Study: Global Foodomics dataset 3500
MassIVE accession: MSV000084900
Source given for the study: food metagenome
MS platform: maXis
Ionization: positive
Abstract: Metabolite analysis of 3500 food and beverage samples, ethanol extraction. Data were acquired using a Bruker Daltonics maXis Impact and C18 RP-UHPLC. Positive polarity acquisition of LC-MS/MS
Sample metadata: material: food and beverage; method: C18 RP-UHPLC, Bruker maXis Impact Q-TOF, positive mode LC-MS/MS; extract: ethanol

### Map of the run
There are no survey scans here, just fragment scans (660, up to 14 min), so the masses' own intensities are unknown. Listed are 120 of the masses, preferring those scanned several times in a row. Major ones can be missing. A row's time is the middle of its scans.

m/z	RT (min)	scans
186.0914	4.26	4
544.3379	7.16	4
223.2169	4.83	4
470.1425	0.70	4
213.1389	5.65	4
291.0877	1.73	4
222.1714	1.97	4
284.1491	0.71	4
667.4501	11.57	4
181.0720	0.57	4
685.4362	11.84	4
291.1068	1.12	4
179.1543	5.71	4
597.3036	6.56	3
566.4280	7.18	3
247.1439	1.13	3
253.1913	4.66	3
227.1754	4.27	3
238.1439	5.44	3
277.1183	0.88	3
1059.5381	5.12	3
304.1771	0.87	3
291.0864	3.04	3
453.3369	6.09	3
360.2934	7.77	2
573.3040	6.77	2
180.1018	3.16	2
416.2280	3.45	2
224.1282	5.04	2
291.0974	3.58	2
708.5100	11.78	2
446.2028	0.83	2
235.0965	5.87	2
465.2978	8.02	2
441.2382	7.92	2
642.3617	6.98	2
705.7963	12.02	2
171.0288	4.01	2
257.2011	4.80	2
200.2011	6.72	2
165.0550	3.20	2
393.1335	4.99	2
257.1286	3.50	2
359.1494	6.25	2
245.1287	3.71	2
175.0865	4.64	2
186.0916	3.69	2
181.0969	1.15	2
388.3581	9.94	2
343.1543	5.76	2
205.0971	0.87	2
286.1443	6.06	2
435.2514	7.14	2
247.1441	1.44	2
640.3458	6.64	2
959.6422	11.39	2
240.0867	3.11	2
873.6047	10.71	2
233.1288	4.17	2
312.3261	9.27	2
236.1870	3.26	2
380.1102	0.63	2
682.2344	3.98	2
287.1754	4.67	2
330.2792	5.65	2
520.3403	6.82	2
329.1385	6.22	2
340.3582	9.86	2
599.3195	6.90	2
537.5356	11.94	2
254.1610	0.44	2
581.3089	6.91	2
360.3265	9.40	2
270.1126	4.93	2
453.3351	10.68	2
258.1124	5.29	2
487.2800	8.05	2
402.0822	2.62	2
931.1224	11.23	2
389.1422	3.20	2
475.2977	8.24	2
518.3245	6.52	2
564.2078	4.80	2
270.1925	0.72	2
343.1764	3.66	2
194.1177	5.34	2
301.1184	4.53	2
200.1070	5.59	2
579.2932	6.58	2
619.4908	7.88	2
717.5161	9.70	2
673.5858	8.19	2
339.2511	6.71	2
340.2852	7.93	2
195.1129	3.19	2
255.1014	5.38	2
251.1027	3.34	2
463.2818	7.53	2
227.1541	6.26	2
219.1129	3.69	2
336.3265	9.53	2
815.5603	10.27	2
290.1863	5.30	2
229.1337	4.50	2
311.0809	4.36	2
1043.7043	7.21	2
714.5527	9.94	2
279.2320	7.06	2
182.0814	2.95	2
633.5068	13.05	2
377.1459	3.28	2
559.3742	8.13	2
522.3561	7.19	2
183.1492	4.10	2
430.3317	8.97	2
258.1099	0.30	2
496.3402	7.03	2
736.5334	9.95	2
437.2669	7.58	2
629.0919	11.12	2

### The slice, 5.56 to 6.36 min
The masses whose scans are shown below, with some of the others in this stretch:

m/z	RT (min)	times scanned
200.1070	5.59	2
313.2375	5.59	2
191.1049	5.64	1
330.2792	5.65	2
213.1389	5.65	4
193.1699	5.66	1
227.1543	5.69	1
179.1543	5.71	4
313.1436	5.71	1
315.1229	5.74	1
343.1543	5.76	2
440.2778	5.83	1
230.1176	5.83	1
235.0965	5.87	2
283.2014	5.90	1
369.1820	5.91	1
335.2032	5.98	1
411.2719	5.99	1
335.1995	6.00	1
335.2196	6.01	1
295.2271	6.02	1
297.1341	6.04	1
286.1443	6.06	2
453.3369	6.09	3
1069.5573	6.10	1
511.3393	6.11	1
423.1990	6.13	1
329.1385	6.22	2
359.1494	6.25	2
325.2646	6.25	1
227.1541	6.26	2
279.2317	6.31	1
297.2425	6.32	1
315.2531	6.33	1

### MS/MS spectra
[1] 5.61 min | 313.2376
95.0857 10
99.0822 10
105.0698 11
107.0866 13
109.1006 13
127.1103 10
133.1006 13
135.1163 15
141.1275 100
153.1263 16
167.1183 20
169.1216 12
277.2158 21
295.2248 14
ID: Ion formula C18H33O4+; adduct and structure open. This ion alone may not settle the call. Estimated probability 0.96.
Assigned peaks: 277.2158: C18H29O2+ loss of 2 H2O; 169.1216: C10H17O2+ loss of C8H16O2; 141.1275: C9H17O+ loss of C9H16O3; 135.1163: C10H15+ loss of C8H18O4; 133.1006: C10H13+; 109.1006: C8H13+; 107.0866: C8H11+; 105.0698: C8H9+; 95.0857: C7H11+

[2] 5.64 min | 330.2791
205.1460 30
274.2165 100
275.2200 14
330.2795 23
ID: Ion formula C22H36NO+; adduct and structure open. Estimated probability 0.98.
Assigned peaks: 330.2795: C22H36NO+ (precursor); 274.2165: C18H28NO+ loss of C4H8; 205.1460: C13H19NO+•

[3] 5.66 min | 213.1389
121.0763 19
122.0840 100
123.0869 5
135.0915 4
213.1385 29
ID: Ion C14H17N2+, likely [M+H]+ of C14H16N2; structure open. Estimated probability 1.00.
Assigned peaks: 213.1385: C14H17N2+ (precursor); 122.0840: C7H10N2+•; 121.0763: C7H9N2+ loss of C7H8
Chance of each structure for C14H16N2 [M+H]+: 3,5-dimethyl-2-(2-phenylethyl)pyrazine, Cc1cnc(CCc2ccccc2)c(C)n1 (0.09); 2,5-dimethyl-3-(2-phenylethyl)pyrazine, Cc1cnc(C)c(CCc2ccccc2)n1 (in silico) (0.03); not listed (0.88)

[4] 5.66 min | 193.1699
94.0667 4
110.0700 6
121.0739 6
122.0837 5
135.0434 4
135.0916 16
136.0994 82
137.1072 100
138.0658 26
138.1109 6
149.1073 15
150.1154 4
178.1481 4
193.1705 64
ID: Ion C12H21N2+, likely [M+H]+ of C12H20N2; structure open. Estimated probability 0.97.
Assigned peaks: 193.1705: C12H21N2+ (precursor); 149.1073: C9H13N2+ loss of C3H8; 137.1072: C8H13N2+ loss of C4H8; 136.0994: C8H12N2+•; 135.0916: C8H11N2+ loss of C4H10
Chance of each structure for C12H20N2 [M+H]+: Pyrazine, trimethyl(3-methylbutyl)-, Cc1nc(C)c(CCC(C)C)nc1C (0.49); 2,3,5-Trimethyl-6-(2-methylbutyl)pyrazine, CCC(C)Cc1nc(C)c(C)nc1C (0.15); not listed (0.36)

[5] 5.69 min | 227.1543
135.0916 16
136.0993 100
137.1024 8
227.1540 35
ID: Ion C15H19N2+, likely [M+H]+ of C15H18N2; structure open. Estimated probability 1.00.
Assigned peaks: 227.1540: C15H19N2+ (precursor); 136.0993: C8H12N2+•; 135.0916: C8H11N2+ loss of C7H8
Chance of each structure for C15H18N2 [M+H]+: 2,3,5-trimethyl-6-(2-phenylethyl)pyrazine, Cc1nc(C)c(CCc2ccccc2)nc1C (0.19); not listed (0.81)

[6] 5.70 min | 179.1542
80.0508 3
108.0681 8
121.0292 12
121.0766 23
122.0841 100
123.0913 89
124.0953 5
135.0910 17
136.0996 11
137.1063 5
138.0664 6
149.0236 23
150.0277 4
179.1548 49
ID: Ion C11H19N2+, likely [M+H]+ of C11H18N2; structure open. Estimated probability 0.98.
Assigned peaks: 179.1548: C11H19N2+ (precursor); 136.0996: C8H12N2+•; 135.0910: C8H11N2+ loss of C3H8; 123.0913: C7H11N2+ loss of C4H8; 122.0841: C7H10N2+•; 121.0766: C7H9N2+ loss of C4H10
Chance of each structure for C11H18N2 [M+H]+: Cc1cnc(C)c(CCC(C)C)n1 (0.48); 3,5-dimethyl-2-(3-methylbutyl)pyrazine, Cc1cnc(CCC(C)C)c(C)n1 (0.12); 5-Isopentyl-2,3-dimethylpyrazine, Cc1ncc(CCC(C)C)nc1C (0.04); not listed (0.36)

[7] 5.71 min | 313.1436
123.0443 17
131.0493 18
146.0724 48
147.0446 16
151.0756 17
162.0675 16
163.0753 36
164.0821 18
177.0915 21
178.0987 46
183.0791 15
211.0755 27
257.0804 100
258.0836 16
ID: Ion formula C19H21O4+; adduct and structure open. Estimated probability 1.00.
Assigned peaks: 257.0804: C15H13O4+ loss of C4H8; 211.0755: C14H11O2+ loss of C5H10O2; 178.0987: C11H14O2+•; 177.0915: C11H13O2+ loss of C8H8O2; 163.0753: C10H11O2+ loss of C9H10O2; 162.0675: C10H10O2+•; 151.0756: C9H11O2+ loss of C10H10O2; 147.0446: C9H7O2+ loss of C10H14O2; 146.0724: C10H10O+•; 131.0493: C9H7O+ loss of C10H14O3; 123.0443: C7H7O2+ loss of C12H14O2

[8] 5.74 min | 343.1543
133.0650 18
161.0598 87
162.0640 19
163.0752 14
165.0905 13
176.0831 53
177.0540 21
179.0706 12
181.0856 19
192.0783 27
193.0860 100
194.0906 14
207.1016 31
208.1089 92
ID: Ion formula C20H23O5+; adduct and structure open. Estimated probability 0.98.
Assigned peaks: 208.1089: C12H16O3+•; 207.1016: C12H15O3+ loss of C8H8O2; 193.0860: C11H13O3+ loss of C9H10O2; 192.0783: C11H12O3+•; 181.0856: C10H13O3+ loss of C10H10O2; 179.0706: C10H11O3+ loss of C10H12O2; 177.0540: C10H9O3+ loss of C10H14O2; 176.0831: C11H12O2+•; 165.0905: C10H13O2+ loss of C10H10O3; 163.0752: C10H11O2+ loss of C10H12O3; 161.0598: C10H9O2+ loss of C10H14O3; 133.0650: C9H9O+

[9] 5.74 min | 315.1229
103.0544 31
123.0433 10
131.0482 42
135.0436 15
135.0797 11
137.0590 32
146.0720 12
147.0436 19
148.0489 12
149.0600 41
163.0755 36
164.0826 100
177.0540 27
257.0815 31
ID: Ion C18H19O5+, likely [M+H]+ of C18H18O5; structure open. Estimated probability 0.93.
Assigned peaks: 257.0815: C15H13O4+ loss of C3H6O; 177.0540: C10H9O3+ loss of C8H10O2; 164.0826: C10H12O2+•; 163.0755: C10H11O2+ loss of C8H8O3; 149.0600: C9H9O2+ loss of C9H10O3; 147.0436: C9H7O2+ loss of C9H12O3; 146.0720: C10H10O+•; 137.0590: C8H9O2+ loss of C10H10O3; 135.0797: C9H11O+ loss of C9H8O4; 135.0436: C8H7O2+ loss of C10H12O3; 123.0433: C7H7O2+ loss of C11H12O3; 103.0544: C8H7+

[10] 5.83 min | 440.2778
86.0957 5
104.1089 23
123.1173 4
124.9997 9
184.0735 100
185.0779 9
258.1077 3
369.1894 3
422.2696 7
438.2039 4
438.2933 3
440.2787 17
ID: Likely the lipid LPC 12:0 (C20H42NO7P, [M+H]+). A better scan would help confirm this. Estimated probability 0.84.
Assigned peaks: 440.2787: C20H43NO7P+ (precursor); 184.0735: C5H15NO4P+; 124.9997: C2H6O4P+; 86.0957: C5H12N+

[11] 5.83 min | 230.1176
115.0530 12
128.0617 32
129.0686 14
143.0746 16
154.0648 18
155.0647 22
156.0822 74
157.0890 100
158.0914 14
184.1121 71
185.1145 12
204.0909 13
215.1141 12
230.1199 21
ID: Ion C14H16NO2+, likely [M+H]+ of C14H15NO2; structure open. Estimated probability 0.78.
Assigned peaks: 230.1199: C14H16NO2+ (precursor); 184.1121: C13H14N+ loss of CH2O2; 157.0890: C11H11N+•; 154.0648: C11H8N+ loss of C3H8O2; 128.0617: C10H8+•

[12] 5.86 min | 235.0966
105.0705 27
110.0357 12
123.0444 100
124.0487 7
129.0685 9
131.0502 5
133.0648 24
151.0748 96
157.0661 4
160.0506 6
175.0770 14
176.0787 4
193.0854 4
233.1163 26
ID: Ion C13H15O4+, likely [M+H]+ of C13H14O4; structure open. Estimated probability 0.95.
Assigned peaks: 193.0854: C11H13O3+ loss of C2H2O; 151.0748: C9H11O2+ loss of C4H4O2; 133.0648: C9H9O+ loss of C4H6O3; 131.0502: C9H7O+ loss of C4H8O3; 123.0444: C7H7O2+ loss of C6H8O2; 110.0357: C6H6O2+•; 105.0705: C8H9+ loss of C5H6O4
Chance of each structure for C13H14O4 [M+H]+: [2-acetyloxy-4-[(E)-prop-1-enyl]phenyl] acetate, CC=Cc1ccc(OC(C)=O)c(OC(C)=O)c1 (0.16); (2-acetyloxy-3-prop-2-enylphenyl) acetate, C=CCc1cccc(OC(C)=O)c1OC(C)=O (0.07); (4-acetyl-3-hydroxy-2-prop-2-enylphenyl) acetate, C=CCc1c(OC(C)=O)ccc(C(C)=O)c1O (0.03); not listed (0.74)

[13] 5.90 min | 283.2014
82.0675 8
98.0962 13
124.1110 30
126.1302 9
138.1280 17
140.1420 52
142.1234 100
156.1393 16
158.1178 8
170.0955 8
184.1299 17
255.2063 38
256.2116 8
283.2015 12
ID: Losses from the precursor: CO to 255.2063. By mass alone: 158.1178 C8H16NO2+, 142.1234 C8H16NO+, 138.1280 C9H16N+, 98.0962 C6H12N+.

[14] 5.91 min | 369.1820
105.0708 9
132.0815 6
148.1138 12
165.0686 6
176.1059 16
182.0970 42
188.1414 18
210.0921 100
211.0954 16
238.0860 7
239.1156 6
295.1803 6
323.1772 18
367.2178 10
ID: Ion C21H25N2O4+, likely [M+H]+ of C21H24N2O4; structure open. Estimated probability 0.96.
Assigned peaks: 295.1803: C19H23N2O+ loss of C2H2O3; 238.0860: C15H12NO2+ loss of C6H13NO2; 210.0921: C14H12NO+ loss of C7H13NO3; 182.0970: C13H12N+ loss of C8H13NO4; 132.0815: C9H10N+; 105.0708: C8H9+

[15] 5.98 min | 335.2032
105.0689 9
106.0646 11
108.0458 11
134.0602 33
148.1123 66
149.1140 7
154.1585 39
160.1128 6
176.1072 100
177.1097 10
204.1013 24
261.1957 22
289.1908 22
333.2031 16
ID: No confident match or formula.

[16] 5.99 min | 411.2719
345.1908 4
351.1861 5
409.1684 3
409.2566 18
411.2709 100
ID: Ion formula C21H40NaO6+; adduct and structure open. This ion alone may not settle the call.

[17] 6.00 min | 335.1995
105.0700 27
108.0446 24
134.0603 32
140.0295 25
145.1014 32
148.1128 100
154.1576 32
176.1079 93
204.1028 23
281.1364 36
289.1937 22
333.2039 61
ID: Losses from the precursor: CH2O2 to 289.1937. By mass alone: 148.1128 C10H14N+, 145.1014 C11H13+, 108.0446 C6H6NO+, 105.0700 C8H9+.

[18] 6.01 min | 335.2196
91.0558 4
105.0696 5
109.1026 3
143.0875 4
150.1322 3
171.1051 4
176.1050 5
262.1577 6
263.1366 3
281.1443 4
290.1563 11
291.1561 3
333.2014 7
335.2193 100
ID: Tentative composition C18H32NaO4+. A better scan would help confirm this.

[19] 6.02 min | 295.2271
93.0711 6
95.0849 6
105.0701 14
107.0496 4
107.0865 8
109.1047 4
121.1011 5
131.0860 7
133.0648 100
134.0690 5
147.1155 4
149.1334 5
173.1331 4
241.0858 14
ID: Ion formula C18H31O3+; adduct and structure open. Estimated probability 0.91.
Assigned peaks: 149.1334: C11H17+ loss of C7H14O3; 133.0648: C9H9O+; 131.0860: C10H11+; 121.1011: C9H13+ loss of C9H18O3; 107.0865: C8H11+ loss of C10H20O3; 107.0496: C7H7O+ loss of C11H24O2; 105.0701: C8H9+ loss of C10H22O3; 95.0849: C7H11+

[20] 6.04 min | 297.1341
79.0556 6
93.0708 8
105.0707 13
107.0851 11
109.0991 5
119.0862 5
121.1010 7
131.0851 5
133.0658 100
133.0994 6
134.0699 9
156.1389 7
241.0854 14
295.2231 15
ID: Tentative composition C15H21O6+. A better scan would help confirm this. Estimated probability 0.80.
Assigned peaks: 133.0658: C9H9O+ loss of C6H12O5; 131.0851: C10H11+ loss of C5H10O6; 121.1010: C9H13+ loss of C6H8O6; 119.0862: C9H11+ loss of C6H10O6; 107.0851: C8H11+ loss of C7H10O6; 105.0707: C8H9+ loss of C7H12O6; 93.0708: C7H9+

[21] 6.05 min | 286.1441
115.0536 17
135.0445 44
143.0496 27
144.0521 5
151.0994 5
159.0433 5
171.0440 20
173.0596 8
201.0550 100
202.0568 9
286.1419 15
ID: Piperine, C17H19NO3, [M+H]+, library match (level 2). SMILES O=C(C=CC=Cc1ccc2c(c1)OCO2)N1CCCCC1.
Assigned peaks: 286.1419: C17H20NO3+ (precursor); 201.0550: C12H9O3+ (*C(=O)C=CC=Cc1ccc2c(c1)OCO2); 173.0596: C11H9O2+ (*C=CC=Cc1ccc2c(c1)OCO2); 171.0440: C11H7O2+ loss of C6H13NO; 159.0433: C10H7O2+ loss of C7H13NO; 143.0496: C10H7O+ loss of C7H13NO2; 135.0445: C8H7O2+ loss of C9H13NO; 115.0536: C9H7+ loss of C8H13NO3

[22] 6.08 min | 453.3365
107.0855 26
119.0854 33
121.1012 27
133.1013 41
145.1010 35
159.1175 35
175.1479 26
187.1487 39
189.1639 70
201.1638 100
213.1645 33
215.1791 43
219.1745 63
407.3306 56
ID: Ion formula C30H45O3+; adduct and structure open. Estimated probability 1.00. Class: Prenol lipids.
Assigned peaks: 407.3306: C29H43O+ loss of CH2O2; 219.1745: C15H23O+; 215.1791: C16H23+; 213.1645: C16H21+; 201.1638: C15H21+; 189.1639: C14H21+; 187.1487: C14H19+; 175.1479: C13H19+; 159.1175: C12H15+; 145.1010: C11H13+; 133.1013: C10H13+; 121.1012: C9H13+; 119.0854: C9H11+; 107.0855: C8H11+

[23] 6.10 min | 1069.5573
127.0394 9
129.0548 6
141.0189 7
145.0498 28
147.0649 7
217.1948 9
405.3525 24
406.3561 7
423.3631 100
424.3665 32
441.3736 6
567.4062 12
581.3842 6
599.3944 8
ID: Likely Soyasaponin bg, CC1=C(O)C(=O)CC(OC2CC(C)(C)CC3C4=CCC5C6(C)CCC(OC7OC(C(=O)O)C(O)C(O)C7OC7OC(CO)C(O)C(O)C7OC7OC(C)C(O)C(O)C7O)C(C)(CO)C6CCC5(C)C4(C)CCC23C)O1 or a close isomer (C54H84O21, [M+H]+). Estimated probability 0.72.
Assigned peaks: 599.3944: C36H55O7+; 441.3736: C30H49O2+; 423.3631: C30H47O+; 405.3525: C30H45+; 217.1948: C16H25+; 147.0649: C6H11O4+; 145.0498: C6H9O4+; 141.0189: C6H5O4+; 129.0548: C6H9O3+; 127.0394: C6H7O3+

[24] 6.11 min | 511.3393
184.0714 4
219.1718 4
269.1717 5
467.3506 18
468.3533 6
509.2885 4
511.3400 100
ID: [M+Na]+ of C30H48O5; a weak lead is Asiatic Acid, CC1CCC2(C(=O)O)CCC3(C)C(=CCC4C5(C)CC(O)C(O)C(C)(CO)C5CCC43C)C2C1C or something close to it. Estimated probability 0.59.
Assigned peaks: 511.3400: C30H48NaO5+ (precursor); 467.3506: C29H48NaO3+ loss of CO2; 269.1717: C13H26NaO4+; 219.1718: C13H24NaO+
Chance of each structure for C30H48O5 [M+Na]+: Asiatic Acid, CC1CCC2(C(=O)O)CCC3(C)C(=CCC4C5(C)CC(O)C(O)C(C)(CO)C5CCC43C)C2C1C (0.47); bayogenin, CC1(C)CCC2(C(=O)O)CCC3(C)C(=CCC4C5(C)CC(O)C(O)C(C)(CO)C5CCC43C)C2C1 (0.14); euscaphic acid, CC1CCC2(C(=O)O)CCC3(C)C(=CCC4C5(C)CC(O)C(O)C(C)(C)C5CCC43C)C2C1(C)O (0.13); arjunic acid, CC1(C)CCC2(C(=O)O)CCC3(C)C(=CCC4C5(C)CC(O)C(O)C(C)(C)C5CCC43C)C2C1O (0.05); not listed (0.21)

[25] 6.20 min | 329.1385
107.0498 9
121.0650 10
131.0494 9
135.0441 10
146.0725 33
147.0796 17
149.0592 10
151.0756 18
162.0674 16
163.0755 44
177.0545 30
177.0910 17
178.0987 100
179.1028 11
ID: Ion formula C19H21O5+; adduct and structure open. Estimated probability 0.99.
Assigned peaks: 178.0987: C11H14O2+•; 177.0910: C11H13O2+ loss of C8H8O3; 177.0545: C10H9O3+ loss of C9H12O2; 163.0755: C10H11O2+ loss of C9H10O3; 162.0674: C10H10O2+•; 151.0756: C9H11O2+ loss of C10H10O3; 149.0592: C9H9O2+ loss of C10H12O3; 146.0725: C10H10O+•; 135.0441: C8H7O2+ loss of C11H14O3; 131.0494: C9H7O+ loss of C10H14O4; 121.0650: C8H9O+; 107.0498: C7H7O+
Chance of each structure: Kadsurenin M, COc1ccc(C2Oc3c(OC)cc(C=O)cc3C2C)cc1OC as [M+H]+ (0.05); COc1ccc(C2Oc3cc(C(C)=O)ccc3OC2C)cc1OC as [M+H]+ (in silico) (0.04); COc1ccc(C(O)C(C)Oc2ccc(C=O)cc2OC)cc1OC as [M+H-H2O]+ (in silico) (0.03); not listed (0.88)

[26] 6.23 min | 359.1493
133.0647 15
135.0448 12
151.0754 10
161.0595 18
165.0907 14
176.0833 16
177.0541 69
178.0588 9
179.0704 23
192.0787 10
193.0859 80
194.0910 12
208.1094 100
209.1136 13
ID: Ion C20H23O6+, likely [M+H]+ of C20H22O6; structure open. Estimated probability 0.75.
Assigned peaks: 208.1094: C12H16O3+•; 193.0859: C11H13O3+ loss of C9H10O3; 179.0704: C10H11O3+ loss of C10H12O3; 177.0541: C10H9O3+ loss of C10H14O3; 176.0833: C11H12O2+•; 165.0907: C10H13O2+ loss of C10H10O4; 161.0595: C10H9O2+ loss of C10H14O4; 151.0754: C9H11O2+; 135.0448: C8H7O2+; 133.0647: C9H9O+
Chance of each structure for C20H22O6 [M+H]+: COc1cc(C2Oc3cc(C(C)=O)ccc3OC2C)cc(OC)c1OC (in silico) (0.15); not listed (0.85)

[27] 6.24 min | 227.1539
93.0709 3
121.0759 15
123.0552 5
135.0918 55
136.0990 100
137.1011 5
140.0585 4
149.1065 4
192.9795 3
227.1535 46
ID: Tentative composition C15H19N2+. This spectrum alone may not be enough to confirm it. Estimated probability 0.67.
Assigned peaks: 227.1535: C15H19N2+ (precursor); 136.0990: C8H12N2+•; 135.0918: C8H11N2+ loss of C7H8; 121.0759: C7H9N2+ loss of C8H10
Chance of each structure for C15H18N2 [M+H]+: 2,3,5-trimethyl-6-(2-phenylethyl)pyrazine, Cc1nc(C)c(CCc2ccccc2)nc1C (0.22); not listed (0.78)

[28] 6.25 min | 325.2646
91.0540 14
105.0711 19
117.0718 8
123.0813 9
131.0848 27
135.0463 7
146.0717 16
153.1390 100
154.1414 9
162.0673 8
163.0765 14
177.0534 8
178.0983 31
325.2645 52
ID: By mass alone: 153.1390 C9H17N2+, 91.0540 C7H7+.

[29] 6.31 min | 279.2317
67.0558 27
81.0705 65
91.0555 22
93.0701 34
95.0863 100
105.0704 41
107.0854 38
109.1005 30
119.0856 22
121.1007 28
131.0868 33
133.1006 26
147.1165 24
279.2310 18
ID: Ion formula C18H31O2+; adduct and structure open. Estimated probability 1.00. Class: Fatty Acyls.
Assigned peaks: 279.2310: C18H31O2+ (precursor); 147.1165: C11H15+ loss of C7H16O2; 133.1006: C10H13+ loss of C8H18O2; 121.1007: C9H13+ loss of C9H18O2; 119.0856: C9H11+ loss of C9H20O2; 109.1005: C8H13+ loss of C10H18O2; 107.0854: C8H11+ loss of C10H20O2; 105.0704: C8H9+ loss of C10H22O2; 95.0863: C7H11+ loss of C11H20O2; 93.0701: C7H9+ loss of C11H22O2; 81.0705: C6H9+ loss of C12H22O2

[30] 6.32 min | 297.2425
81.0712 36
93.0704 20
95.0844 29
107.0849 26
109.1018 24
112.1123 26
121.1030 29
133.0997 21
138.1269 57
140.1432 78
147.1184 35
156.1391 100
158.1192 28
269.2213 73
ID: Tentative composition C18H33O3+. Much of the strong signal is not assigned to this ion.

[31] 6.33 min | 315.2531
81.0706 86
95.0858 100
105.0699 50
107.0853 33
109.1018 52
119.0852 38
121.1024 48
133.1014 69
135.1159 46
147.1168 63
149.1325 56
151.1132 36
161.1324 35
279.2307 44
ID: Ion C18H35O4+, likely [M+H]+ of C18H34O4; structure open. Estimated probability 0.92.
Assigned peaks: 161.1324: C12H17+; 149.1325: C11H17+; 147.1168: C11H15+; 133.1014: C10H13+; 119.0852: C9H11+; 109.1018: C8H13+; 107.0853: C8H11+; 105.0699: C8H9+; 95.0858: C7H11+; 81.0706: C6H9+

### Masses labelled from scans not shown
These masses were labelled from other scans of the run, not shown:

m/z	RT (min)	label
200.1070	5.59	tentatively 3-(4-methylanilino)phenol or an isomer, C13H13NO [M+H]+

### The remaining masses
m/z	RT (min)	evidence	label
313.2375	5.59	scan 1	probably C18H33O4+
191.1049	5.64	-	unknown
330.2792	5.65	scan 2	C22H36NO+
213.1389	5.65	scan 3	probably C14H16N2 [M+H]+
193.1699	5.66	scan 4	probably C12H20N2 [M+H]+
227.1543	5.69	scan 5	probably C15H18N2 [M+H]+
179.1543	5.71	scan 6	probably C11H18N2 [M+H]+
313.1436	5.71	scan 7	C19H21O4+
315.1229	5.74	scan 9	probably C18H18O5 [M+H]+
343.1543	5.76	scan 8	C20H23O5+
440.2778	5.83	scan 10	likely LPC 12:0, C20H42NO7P [M+H]+, often an added standard
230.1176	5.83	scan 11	probably C14H15NO2 [M+H]+
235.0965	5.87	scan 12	probably C13H14O4 [M+H]+
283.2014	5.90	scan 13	unknown
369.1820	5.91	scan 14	probably C21H24N2O4 [M+H]+
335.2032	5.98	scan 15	unknown
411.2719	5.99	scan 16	probably C21H40NaO6+
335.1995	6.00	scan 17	unknown
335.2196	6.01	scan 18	tentatively C18H32NaO4+
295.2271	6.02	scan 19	C18H31O3+
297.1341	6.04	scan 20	tentatively C15H21O6+
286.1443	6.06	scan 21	putatively Piperine, C17H19NO3 [M+H]+
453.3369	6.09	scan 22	C30H45O3+
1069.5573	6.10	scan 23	likely Soyasaponin bg or an isomer, C54H84O21 [M+H]+
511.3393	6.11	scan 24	tentatively Asiatic Acid or an isomer, C30H48O5 [M+Na]+
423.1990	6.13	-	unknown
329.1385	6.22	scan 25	C19H21O5+
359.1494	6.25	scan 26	probably C20H22O6 [M+H]+
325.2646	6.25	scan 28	unknown
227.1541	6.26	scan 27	tentatively C15H19N2+
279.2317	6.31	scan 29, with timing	probably [M+H-2H2O]+ of the molecule that gives 315.2531 (C18H34O4)
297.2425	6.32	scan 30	tentatively C18H33O3+ (the spectrum may be mixed)
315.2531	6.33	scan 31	probably C18H34O4 [M+H]+

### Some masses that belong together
- At 6.33 min, 2 masses probably come from one molecule, C18H34O4: 315.2531 [M+H]+ and 279.2317 [M+H-2H2O]+.